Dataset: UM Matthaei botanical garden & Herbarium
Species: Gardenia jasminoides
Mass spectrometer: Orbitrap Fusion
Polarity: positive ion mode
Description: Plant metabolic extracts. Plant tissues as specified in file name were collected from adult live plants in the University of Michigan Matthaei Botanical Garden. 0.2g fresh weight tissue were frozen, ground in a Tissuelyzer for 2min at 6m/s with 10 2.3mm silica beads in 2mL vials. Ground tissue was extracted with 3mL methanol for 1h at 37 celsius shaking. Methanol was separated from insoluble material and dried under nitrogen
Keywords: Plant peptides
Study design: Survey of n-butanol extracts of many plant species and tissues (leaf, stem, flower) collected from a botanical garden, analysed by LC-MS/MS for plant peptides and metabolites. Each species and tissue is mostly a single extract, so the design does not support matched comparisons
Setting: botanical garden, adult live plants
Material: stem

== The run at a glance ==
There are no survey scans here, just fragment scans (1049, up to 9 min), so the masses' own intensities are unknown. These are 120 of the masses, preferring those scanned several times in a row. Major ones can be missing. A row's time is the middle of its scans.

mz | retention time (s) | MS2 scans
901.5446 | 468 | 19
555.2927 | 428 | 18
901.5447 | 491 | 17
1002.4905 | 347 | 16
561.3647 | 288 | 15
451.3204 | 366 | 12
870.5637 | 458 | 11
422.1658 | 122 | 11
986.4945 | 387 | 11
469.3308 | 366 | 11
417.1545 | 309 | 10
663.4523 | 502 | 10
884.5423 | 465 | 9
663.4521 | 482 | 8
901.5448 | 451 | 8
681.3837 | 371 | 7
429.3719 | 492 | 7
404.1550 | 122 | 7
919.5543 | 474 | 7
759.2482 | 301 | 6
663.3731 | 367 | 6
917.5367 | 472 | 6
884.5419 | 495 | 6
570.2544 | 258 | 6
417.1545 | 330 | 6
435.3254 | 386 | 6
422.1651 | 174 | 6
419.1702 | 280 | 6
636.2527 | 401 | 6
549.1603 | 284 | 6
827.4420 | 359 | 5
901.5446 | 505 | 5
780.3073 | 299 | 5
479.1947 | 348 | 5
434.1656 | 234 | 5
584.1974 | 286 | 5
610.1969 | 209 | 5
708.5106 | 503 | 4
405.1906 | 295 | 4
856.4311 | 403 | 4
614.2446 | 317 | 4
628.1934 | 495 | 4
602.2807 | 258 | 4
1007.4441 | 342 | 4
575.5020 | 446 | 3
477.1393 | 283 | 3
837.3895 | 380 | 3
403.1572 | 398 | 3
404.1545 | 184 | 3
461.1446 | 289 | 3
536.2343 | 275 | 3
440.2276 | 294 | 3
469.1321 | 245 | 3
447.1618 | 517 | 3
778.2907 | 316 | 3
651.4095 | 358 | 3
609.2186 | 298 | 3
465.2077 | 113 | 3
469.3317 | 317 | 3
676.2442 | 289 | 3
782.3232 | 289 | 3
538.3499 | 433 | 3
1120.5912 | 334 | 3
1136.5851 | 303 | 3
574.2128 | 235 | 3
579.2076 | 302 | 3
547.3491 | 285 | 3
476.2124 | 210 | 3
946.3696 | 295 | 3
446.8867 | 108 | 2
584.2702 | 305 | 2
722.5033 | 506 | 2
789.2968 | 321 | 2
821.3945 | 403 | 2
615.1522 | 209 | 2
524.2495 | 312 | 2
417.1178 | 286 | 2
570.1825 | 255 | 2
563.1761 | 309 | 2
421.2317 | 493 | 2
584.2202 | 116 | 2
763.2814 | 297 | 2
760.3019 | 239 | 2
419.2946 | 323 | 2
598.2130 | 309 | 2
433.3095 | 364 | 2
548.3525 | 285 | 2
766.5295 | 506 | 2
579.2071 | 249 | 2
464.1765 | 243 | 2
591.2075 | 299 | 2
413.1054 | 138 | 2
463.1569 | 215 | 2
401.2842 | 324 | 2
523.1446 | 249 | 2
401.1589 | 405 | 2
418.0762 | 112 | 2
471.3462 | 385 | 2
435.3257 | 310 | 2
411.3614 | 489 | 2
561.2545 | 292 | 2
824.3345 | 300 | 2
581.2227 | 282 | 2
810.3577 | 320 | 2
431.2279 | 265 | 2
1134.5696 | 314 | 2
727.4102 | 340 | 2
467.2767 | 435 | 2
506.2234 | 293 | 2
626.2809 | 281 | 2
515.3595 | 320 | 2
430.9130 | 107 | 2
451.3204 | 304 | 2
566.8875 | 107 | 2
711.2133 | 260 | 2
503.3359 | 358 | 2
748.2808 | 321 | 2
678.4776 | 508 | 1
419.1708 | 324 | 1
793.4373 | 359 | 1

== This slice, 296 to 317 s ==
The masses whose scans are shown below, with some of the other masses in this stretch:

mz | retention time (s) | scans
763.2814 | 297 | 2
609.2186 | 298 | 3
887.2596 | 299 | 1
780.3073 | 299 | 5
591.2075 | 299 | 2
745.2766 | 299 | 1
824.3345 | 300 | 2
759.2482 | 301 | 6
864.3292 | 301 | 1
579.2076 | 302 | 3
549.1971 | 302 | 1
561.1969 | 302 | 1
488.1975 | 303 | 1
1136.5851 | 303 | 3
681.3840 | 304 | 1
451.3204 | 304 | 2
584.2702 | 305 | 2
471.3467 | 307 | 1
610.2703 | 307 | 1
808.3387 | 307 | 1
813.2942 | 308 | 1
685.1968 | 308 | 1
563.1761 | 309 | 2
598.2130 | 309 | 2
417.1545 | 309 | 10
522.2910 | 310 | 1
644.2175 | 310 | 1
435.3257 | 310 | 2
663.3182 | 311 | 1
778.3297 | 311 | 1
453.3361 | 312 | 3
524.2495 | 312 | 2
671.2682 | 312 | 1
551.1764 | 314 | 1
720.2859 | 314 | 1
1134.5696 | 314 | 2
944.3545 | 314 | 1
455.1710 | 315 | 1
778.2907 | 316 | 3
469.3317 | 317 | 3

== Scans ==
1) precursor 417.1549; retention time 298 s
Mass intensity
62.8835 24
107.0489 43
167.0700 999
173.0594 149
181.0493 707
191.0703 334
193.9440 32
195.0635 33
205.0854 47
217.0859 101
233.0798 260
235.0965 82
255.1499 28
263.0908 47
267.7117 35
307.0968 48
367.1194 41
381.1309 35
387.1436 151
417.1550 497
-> Composition C22H25O8+; not identified further. Likely class: Furanoid lignans.
Peak assignments: 107.0489 C7H7O+; 167.0700 C9H11O3+; 173.0594 C11H9O2+; 181.0493 C9H9O4+; 191.0703 C11H11O3+; 205.0854 C12H13O3+; 217.0859 C13H13O3+; 233.0798 C13H13O4+; 235.0965 C13H15O4+; 263.0908 C14H15O5+; 307.0968 C19H15O4+; 387.1436 C21H23O7+; 417.1550 C22H25O8+ precursor

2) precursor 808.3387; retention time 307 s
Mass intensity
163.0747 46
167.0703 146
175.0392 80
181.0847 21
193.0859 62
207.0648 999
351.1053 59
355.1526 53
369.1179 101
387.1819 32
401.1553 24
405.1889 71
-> Best ion formula, uncertain: C39H54NO17+. Another ion of the same compound would help confirm this.
Peak assignments: 163.0747 C10H11O2+; 167.0703 C9H11O3+; 175.0392 C10H7O3+; 193.0859 C11H13O3+; 207.0648 C11H11O4+; 351.1053 C17H19O8+; 355.1526 C21H23O5+; 369.1179 C17H21O9+; 405.1889 C22H29O7+

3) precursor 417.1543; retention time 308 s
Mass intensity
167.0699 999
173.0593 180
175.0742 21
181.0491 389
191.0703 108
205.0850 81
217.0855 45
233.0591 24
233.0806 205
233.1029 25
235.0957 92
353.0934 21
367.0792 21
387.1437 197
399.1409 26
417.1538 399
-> Composition C22H25O8+; not identified further. Likely class: Furanoid lignans.
Peak assignments: 167.0699 C9H11O3+; 173.0593 C11H9O2+; 181.0491 C9H9O4+; 191.0703 C11H11O3+; 205.0850 C12H13O3+; 217.0855 C13H13O3+; 233.0806 C13H13O4+; 235.0957 C13H15O4+; 387.1437 C21H23O7+; 417.1538 C22H25O8+ precursor

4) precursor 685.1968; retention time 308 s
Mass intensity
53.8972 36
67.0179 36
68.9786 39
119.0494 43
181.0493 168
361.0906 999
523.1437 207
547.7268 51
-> Tentatively Chrysosplenol C 6,4'-diglucoside, COc1cc(-c2oc3cc(OC)c(OC4OC(CO)C(O)C(O)C4O)c(O)c3c(=O)c2OC)ccc1OC1OC(CO)C(O)C(O)C1O or a related isomer (C30H36O18, [M+H]+).
Peak assignments: 119.0494 C8H7O+; 181.0493 C9H9O4+; 361.0906 C18H17O8+; 523.1437 C24H27O13+

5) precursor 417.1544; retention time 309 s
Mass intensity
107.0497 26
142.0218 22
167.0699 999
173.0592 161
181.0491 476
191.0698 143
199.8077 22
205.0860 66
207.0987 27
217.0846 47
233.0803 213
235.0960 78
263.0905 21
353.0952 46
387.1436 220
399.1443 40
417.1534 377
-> Composition C22H25O8+; not identified further. Likely class: Furanoid lignans.
Peak assignments: 167.0699 C9H11O3+; 173.0592 C11H9O2+; 181.0491 C9H9O4+; 191.0698 C11H11O3+; 205.0860 C12H13O3+; 217.0846 C13H13O3+; 233.0803 C13H13O4+; 235.0960 C13H15O4+; 387.1436 C21H23O7+; 399.1443 C22H23O7+; 417.1534 C22H25O8+ precursor

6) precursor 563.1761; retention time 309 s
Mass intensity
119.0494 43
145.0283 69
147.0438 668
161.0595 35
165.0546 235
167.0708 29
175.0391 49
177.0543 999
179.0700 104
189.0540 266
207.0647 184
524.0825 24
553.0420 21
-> Tentatively COC(=O)C1=COC(OC2OC(CO)C(O)C(O)C2O)C2C(CO)=CC(OC(=O)C=Cc3ccc(O)c(OC)c3)C12 or a related isomer (C27H32O14, [M+H-H2O]+). Likely class: Prenol lipids.
Structure candidates for C27H32O14 [M+H-H2O]+, most likely first: COC(=O)C1=COC(OC2OC(CO)C(O)C(O)C2O)C2C(CO)=CC(OC(=O)C=Cc3ccc(O)c(OC)c3)C12, p=0.38; other, p=0.62
Peak assignments: 119.0494 C8H7O+; 145.0283 C9H5O2+; 147.0438 C9H7O2+; 165.0546 C9H9O3+; 175.0391 C10H7O3+; 177.0543 C10H9O3+; 179.0700 C10H11O3+; 189.0540 C11H9O3+; 207.0647 C11H11O4+

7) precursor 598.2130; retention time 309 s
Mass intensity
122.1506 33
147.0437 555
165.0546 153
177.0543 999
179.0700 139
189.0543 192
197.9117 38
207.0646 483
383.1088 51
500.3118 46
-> Comes out with scan 6, and the two masses fit one molecule, C27H32O14, as [M+H-H2O]+ there and [M+NH4]+ here. So this ion is probably C27H36NO14+.
Structure candidates for C27H32O14 [M+NH4]+, most likely first: COC(=O)C1=COC(OC2OC(CO)C(O)C(O)C2O)C2C(CO)=CC(OC(=O)C=Cc3ccc(O)c(OC)c3)C12, p=0.18; COC(=O)C1=COC(OC2OC(CO)C(O)C(O)C2O)C2C(CO)=CC(OC(=O)C=Cc3ccc(O)c(CO)c3)C12, p=0.04; other, p=0.78
Peak assignments: 147.0437 C9H7O2+; 165.0546 C9H9O3+; 177.0543 C10H9O3+; 179.0700 C10H11O3+; 189.0543 C11H9O3+; 207.0646 C11H11O4+

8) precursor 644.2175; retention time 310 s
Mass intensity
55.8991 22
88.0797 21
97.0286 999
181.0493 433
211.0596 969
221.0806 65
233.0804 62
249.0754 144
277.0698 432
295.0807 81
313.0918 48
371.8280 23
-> Likely formula C28H34O16 ([M+NH4]+, ion C28H38NO16+). Likely class: Tannins.
Peak assignments: 97.0286 C5H5O2+; 181.0493 C9H9O4+; 211.0596 C10H11O5+; 221.0806 C12H13O4+; 233.0804 C13H13O4+; 249.0754 C13H13O5+; 277.0698 C14H13O6+; 295.0807 C14H15O7+; 313.0918 C14H17O8+

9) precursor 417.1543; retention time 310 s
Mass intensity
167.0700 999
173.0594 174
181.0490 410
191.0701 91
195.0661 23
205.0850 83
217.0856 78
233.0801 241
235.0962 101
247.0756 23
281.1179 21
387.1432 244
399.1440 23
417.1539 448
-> Composition C22H25O8+; not identified further. Likely class: Furanoid lignans.
Peak assignments: 167.0700 C9H11O3+; 173.0594 C11H9O2+; 181.0490 C9H9O4+; 191.0701 C11H11O3+; 205.0850 C12H13O3+; 217.0856 C13H13O3+; 233.0801 C13H13O4+; 235.0962 C13H15O4+; 387.1432 C21H23O7+; 417.1539 C22H25O8+ precursor

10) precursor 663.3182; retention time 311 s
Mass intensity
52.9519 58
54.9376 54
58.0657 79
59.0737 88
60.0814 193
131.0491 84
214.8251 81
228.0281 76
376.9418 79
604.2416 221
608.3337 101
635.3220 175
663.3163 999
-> Precursor loses CO to 635.3220, C3H9N to 604.2416. Small ions: 60.0814 C3H10N+, 58.0657 C3H8N+. Formula: undetermined. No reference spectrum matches.

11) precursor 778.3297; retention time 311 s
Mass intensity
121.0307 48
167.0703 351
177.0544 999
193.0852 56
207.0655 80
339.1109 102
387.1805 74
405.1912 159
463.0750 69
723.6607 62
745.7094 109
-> Best ion formula, uncertain: C38H52NO16+. This scan alone may not settle the call.
Peak assignments: 167.0703 C9H11O3+; 177.0544 C10H9O3+; 193.0852 C11H13O3+; 207.0655 C11H11O4+; 339.1109 C19H17NO5+•; 387.1805 C22H27O6+; 405.1912 C22H29O7+

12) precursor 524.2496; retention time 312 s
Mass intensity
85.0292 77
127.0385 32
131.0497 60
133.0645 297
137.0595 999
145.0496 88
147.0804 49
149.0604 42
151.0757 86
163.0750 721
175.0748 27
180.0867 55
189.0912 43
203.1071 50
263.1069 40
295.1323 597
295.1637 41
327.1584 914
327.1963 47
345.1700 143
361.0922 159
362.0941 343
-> Likely formula C26H34O10 ([M+NH4]+, ion C26H38NO10+).
Peak assignments: 85.0292 C4H5O2+; 131.0497 C9H7O+; 133.0645 C9H9O+; 137.0595 C8H9O2+; 145.0496 C6H9O4+; 147.0804 C10H11O+; 149.0604 C9H9O2+; 151.0757 C9H11O2+; 163.0750 C10H11O2+; 180.0867 C6H14NO5+; 189.0912 C12H13O2+; 203.1071 C13H15O2+; 327.1584 C20H23O4+; 327.1963 C21H27O3+; 345.1700 C20H25O5+

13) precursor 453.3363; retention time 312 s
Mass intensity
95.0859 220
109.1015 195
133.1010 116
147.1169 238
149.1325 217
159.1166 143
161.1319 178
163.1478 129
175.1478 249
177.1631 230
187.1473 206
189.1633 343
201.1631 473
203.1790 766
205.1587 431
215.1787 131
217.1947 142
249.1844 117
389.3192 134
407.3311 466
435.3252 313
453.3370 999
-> Composition C30H45O3+; not identified further. Likely class: Prenol lipids.
Peak assignments: 95.0859 C7H11+; 109.1015 C8H13+; 133.1010 C10H13+; 147.1169 C11H15+; 149.1325 C11H17+; 159.1166 C12H15+; 161.1319 C12H17+; 163.1478 C12H19+; 175.1478 C13H19+; 177.1631 C13H21+; 187.1473 C14H19+; 189.1633 C14H21+; 201.1631 C15H21+; 203.1790 C15H23+; 205.1587 C14H21O+; 215.1787 C16H23+; 217.1947 C16H25+; 249.1844 C16H25O2+; 389.3192 C29H41+; 407.3311 C29H43O+; 435.3252 C30H43O2+; 453.3370 C30H45O3+ precursor

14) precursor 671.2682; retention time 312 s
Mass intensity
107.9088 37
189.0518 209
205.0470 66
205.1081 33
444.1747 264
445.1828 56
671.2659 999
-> Likely formula C33H44O13 ([M+Na]+, ion C33H44NaO13+).
Peak assignments: 189.0518 C9H10NaO3+; 205.0470 C9H10NaO4+; 671.2659 C33H44NaO13+ precursor

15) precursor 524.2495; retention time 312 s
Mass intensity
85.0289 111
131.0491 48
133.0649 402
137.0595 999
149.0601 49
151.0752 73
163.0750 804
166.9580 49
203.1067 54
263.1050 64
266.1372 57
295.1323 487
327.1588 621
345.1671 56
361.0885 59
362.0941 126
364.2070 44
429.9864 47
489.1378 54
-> Likely formula C26H34O10 ([M+NH4]+, ion C26H38NO10+).
Peak assignments: 85.0289 C4H5O2+; 131.0491 C9H7O+; 133.0649 C9H9O+; 137.0595 C8H9O2+; 149.0601 C9H9O2+; 151.0752 C9H11O2+; 163.0750 C10H11O2+; 203.1067 C13H15O2+; 263.1050 C18H15O2+; 266.1372 C14H20NO4+; 327.1588 C20H23O4+

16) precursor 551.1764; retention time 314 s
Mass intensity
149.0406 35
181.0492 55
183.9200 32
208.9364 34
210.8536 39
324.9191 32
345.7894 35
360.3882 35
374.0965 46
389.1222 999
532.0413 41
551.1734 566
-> Best ion formula, uncertain: C26H31O13+. Likely class: Flavonoids.
Structure candidates for C26H30O13 [M+H]+, most likely first: COc1ccc(-c2oc3c(OC)c(OC)cc(OC)c3c(=O)c2OC2OC(CO)C(O)C(O)C2O)cc1OC, p=0.14; other, p=0.86
Peak assignments: 181.0492 C9H9O4+; 389.1222 C20H21O8+; 551.1734 C26H31O13+ precursor

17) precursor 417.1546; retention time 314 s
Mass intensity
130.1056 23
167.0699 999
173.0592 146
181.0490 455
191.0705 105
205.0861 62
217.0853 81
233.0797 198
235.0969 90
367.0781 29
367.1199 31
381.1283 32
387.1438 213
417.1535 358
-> Composition C22H25O8+; not identified further. Likely class: Furanoid lignans.
Peak assignments: 167.0699 C9H11O3+; 173.0592 C11H9O2+; 181.0490 C9H9O4+; 191.0705 C11H11O3+; 205.0861 C12H13O3+; 217.0853 C13H13O3+; 233.0797 C13H13O4+; 235.0969 C13H15O4+; 387.1438 C21H23O7+; 417.1535 C22H25O8+ precursor

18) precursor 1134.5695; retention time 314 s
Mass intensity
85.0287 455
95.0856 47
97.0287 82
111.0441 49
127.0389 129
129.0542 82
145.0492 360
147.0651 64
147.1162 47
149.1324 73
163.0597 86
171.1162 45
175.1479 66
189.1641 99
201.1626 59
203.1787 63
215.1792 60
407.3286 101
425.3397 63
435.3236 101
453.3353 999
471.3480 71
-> Likely formula C54H84O24 ([M+NH4]+, ion C54H88NO24+). Likely class: Prenol lipids.
Peak assignments: 85.0287 C4H5O2+; 95.0856 C7H11+; 97.0287 C5H5O2+; 111.0441 C6H7O2+; 127.0389 C6H7O3+; 129.0542 C6H9O3+; 145.0492 C6H9O4+; 147.0651 C6H11O4+; 147.1162 C11H15+; 149.1324 C11H17+; 163.0597 C6H11O5+; 171.1162 C13H15+; 175.1479 C13H19+; 189.1641 C14H21+; 201.1626 C15H21+; 203.1787 C15H23+; 215.1792 C16H23+; 407.3286 C29H43O+; 425.3397 C29H45O2+; 435.3236 C30H43O2+; 453.3353 C30H45O3+; 471.3480 C30H47O4+

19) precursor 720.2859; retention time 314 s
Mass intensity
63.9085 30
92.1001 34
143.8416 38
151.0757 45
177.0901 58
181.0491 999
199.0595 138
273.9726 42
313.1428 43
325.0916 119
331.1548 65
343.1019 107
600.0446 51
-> Likely formula C35H42O15 ([M+NH4]+, ion C35H46NO15+). Likely class: Tannins.
Structure candidates for C35H42O15 [M+NH4]+, most likely first: COc1cc(C2Oc3c(OC)cc(CCCO)cc3C2COC2OC(COC(=O)c3cc(OC)c(O)c(OC)c3)C(O)C(O)C2O)ccc1O (in silico), p=0.15; COc1cc(C2Oc3c(OC)cc(CCCO)cc3C2CO)ccc1OC1OC(COC(=O)c2cc(OC)c(O)c(OC)c2)C(O)C(O)C1O (in silico), p=0.06; other, p=0.79
Peak assignments: 151.0757 C9H11O2+; 177.0901 C11H13O2+; 181.0491 C9H9O4+; 199.0595 C9H11O5+; 313.1428 C19H21O4+; 325.0916 C15H17O8+; 331.1548 C19H23O5+; 343.1019 C15H19O9+

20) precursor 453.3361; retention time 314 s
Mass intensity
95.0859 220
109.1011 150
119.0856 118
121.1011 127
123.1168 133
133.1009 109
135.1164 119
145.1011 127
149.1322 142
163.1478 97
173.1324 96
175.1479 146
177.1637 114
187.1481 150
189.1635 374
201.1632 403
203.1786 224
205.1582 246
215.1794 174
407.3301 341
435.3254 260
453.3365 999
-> Composition C30H45O3+; not identified further. Likely class: Prenol lipids.
Peak assignments: 95.0859 C7H11+; 109.1011 C8H13+; 119.0856 C9H11+; 121.1011 C9H13+; 123.1168 C9H15+; 133.1009 C10H13+; 135.1164 C10H15+; 145.1011 C11H13+; 149.1322 C11H17+; 163.1478 C12H19+; 173.1324 C13H17+; 175.1479 C13H19+; 177.1637 C13H21+; 187.1481 C14H19+; 189.1635 C14H21+; 201.1632 C15H21+; 203.1786 C15H23+; 205.1582 C14H21O+; 215.1794 C16H23+; 407.3301 C29H43O+; 435.3254 C30H43O2+; 453.3365 C30H45O3+ precursor

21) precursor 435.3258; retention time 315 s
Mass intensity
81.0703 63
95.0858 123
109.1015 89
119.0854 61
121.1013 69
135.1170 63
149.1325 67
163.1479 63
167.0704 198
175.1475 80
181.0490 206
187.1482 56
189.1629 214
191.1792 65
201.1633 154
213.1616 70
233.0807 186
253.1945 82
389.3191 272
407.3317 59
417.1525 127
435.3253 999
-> Composition C30H43O2+; not identified further.
Peak assignments: 81.0703 C6H9+; 95.0858 C7H11+; 109.1015 C8H13+; 119.0854 C9H11+; 121.1013 C9H13+; 135.1170 C10H15+; 149.1325 C11H17+; 163.1479 C12H19+; 175.1475 C13H19+; 187.1482 C14H19+; 189.1629 C14H21+; 191.1792 C14H23+; 201.1633 C15H21+; 253.1945 C19H25+; 389.3191 C29H41+; 407.3317 C29H43O+; 435.3253 C30H43O2+ precursor

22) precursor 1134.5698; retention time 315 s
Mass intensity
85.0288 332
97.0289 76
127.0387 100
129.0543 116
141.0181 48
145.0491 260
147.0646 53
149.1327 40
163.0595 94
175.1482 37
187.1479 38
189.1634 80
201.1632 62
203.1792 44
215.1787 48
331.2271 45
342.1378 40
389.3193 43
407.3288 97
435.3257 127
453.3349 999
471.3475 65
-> Likely formula C54H84O24 ([M+NH4]+, ion C54H88NO24+). Likely class: Prenol lipids.
Peak assignments: 85.0288 C4H5O2+; 97.0289 C5H5O2+; 127.0387 C6H7O3+; 129.0543 C6H9O3+; 141.0181 C6H5O4+; 145.0491 C6H9O4+; 147.0646 C6H11O4+; 163.0595 C6H11O5+; 189.1634 C14H21+; 201.1632 C15H21+; 203.1792 C15H23+; 215.1787 C16H23+; 331.2271 C21H31O3+; 389.3193 C29H41+; 407.3288 C29H43O+; 435.3257 C30H43O2+; 453.3349 C30H45O3+; 471.3475 C30H47O4+

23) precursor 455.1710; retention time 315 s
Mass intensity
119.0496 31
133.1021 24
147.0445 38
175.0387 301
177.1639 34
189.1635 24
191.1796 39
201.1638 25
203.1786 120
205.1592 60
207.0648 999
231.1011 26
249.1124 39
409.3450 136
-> Tentative formulas, best first: C25H27O8+ 0.53. Assuming C25H27O8+: assigned product ions: 207.0648 C11H11O4+, 205.1592 C14H21O+, 175.0387 C10H7O3+. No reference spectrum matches.

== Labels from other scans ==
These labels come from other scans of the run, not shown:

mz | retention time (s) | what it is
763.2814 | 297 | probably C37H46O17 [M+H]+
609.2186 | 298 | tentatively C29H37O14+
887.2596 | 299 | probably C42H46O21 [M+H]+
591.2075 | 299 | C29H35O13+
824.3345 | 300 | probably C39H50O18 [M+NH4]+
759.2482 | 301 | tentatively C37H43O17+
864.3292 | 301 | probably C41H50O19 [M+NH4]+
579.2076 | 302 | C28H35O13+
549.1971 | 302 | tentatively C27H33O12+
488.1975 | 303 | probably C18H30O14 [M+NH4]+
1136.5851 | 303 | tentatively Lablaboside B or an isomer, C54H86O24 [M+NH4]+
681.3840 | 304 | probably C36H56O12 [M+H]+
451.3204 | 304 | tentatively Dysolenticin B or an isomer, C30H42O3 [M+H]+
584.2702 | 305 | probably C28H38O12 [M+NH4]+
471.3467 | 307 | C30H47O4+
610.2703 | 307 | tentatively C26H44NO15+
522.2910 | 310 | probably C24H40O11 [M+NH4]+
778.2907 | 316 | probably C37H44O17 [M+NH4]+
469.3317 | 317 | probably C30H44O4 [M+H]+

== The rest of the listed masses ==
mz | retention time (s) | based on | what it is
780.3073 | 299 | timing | probably [M+NH4]+ of the molecule that gives 763.2814 (C37H46O17)
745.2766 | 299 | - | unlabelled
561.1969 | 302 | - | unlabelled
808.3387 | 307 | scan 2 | tentatively C39H54NO17+
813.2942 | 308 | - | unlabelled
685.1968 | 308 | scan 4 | tentatively Chrysosplenol C 6,4'-diglucoside or an isomer, C30H36O18 [M+H]+
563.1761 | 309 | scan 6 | tentatively COC(=O)C1=COC(OC2OC(CO)C(O)C(O)C2O)C2C(CO)=CC(OC(=O)C=Cc3ccc(O)c(OC)c3)C12 or an isomer, C27H32O14 [M+H-H2O]+
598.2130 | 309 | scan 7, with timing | probably [M+NH4]+ of the molecule that gives 563.1761 (C27H32O14)
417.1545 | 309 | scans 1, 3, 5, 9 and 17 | C22H25O8+
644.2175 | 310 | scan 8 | probably C28H34O16 [M+NH4]+
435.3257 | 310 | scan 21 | C30H43O2+
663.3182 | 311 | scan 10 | unlabelled
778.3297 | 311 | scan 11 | tentatively C38H52NO16+
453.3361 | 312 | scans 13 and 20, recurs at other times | C30H45O3+ (perhaps background, or a peak's tail)
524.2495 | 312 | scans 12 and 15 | probably C26H34O10 [M+NH4]+
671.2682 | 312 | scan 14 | probably C33H44O13 [M+Na]+
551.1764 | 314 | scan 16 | tentatively C26H31O13+
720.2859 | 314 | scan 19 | probably C35H42O15 [M+NH4]+
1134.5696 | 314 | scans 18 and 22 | probably C54H84O24 [M+NH4]+
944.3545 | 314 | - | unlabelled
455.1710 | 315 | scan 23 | unlabelled

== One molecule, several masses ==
- At 297 s, 2 masses probably come from one molecule, C37H46O17: 763.2814 [M+H]+ and 780.3073 [M+NH4]+.
- At 309 s, 2 masses probably come from one molecule, tentatively COC(=O)C1=COC(OC2OC(CO)C(O)C(O)C2O)C2C(CO)=CC(OC(=O)C=Cc3ccc(O)c(OC)c3)C12 or an isomer (C27H32O14): 563.1761 [M+H-H2O]+ and 598.2130 [M+NH4]+.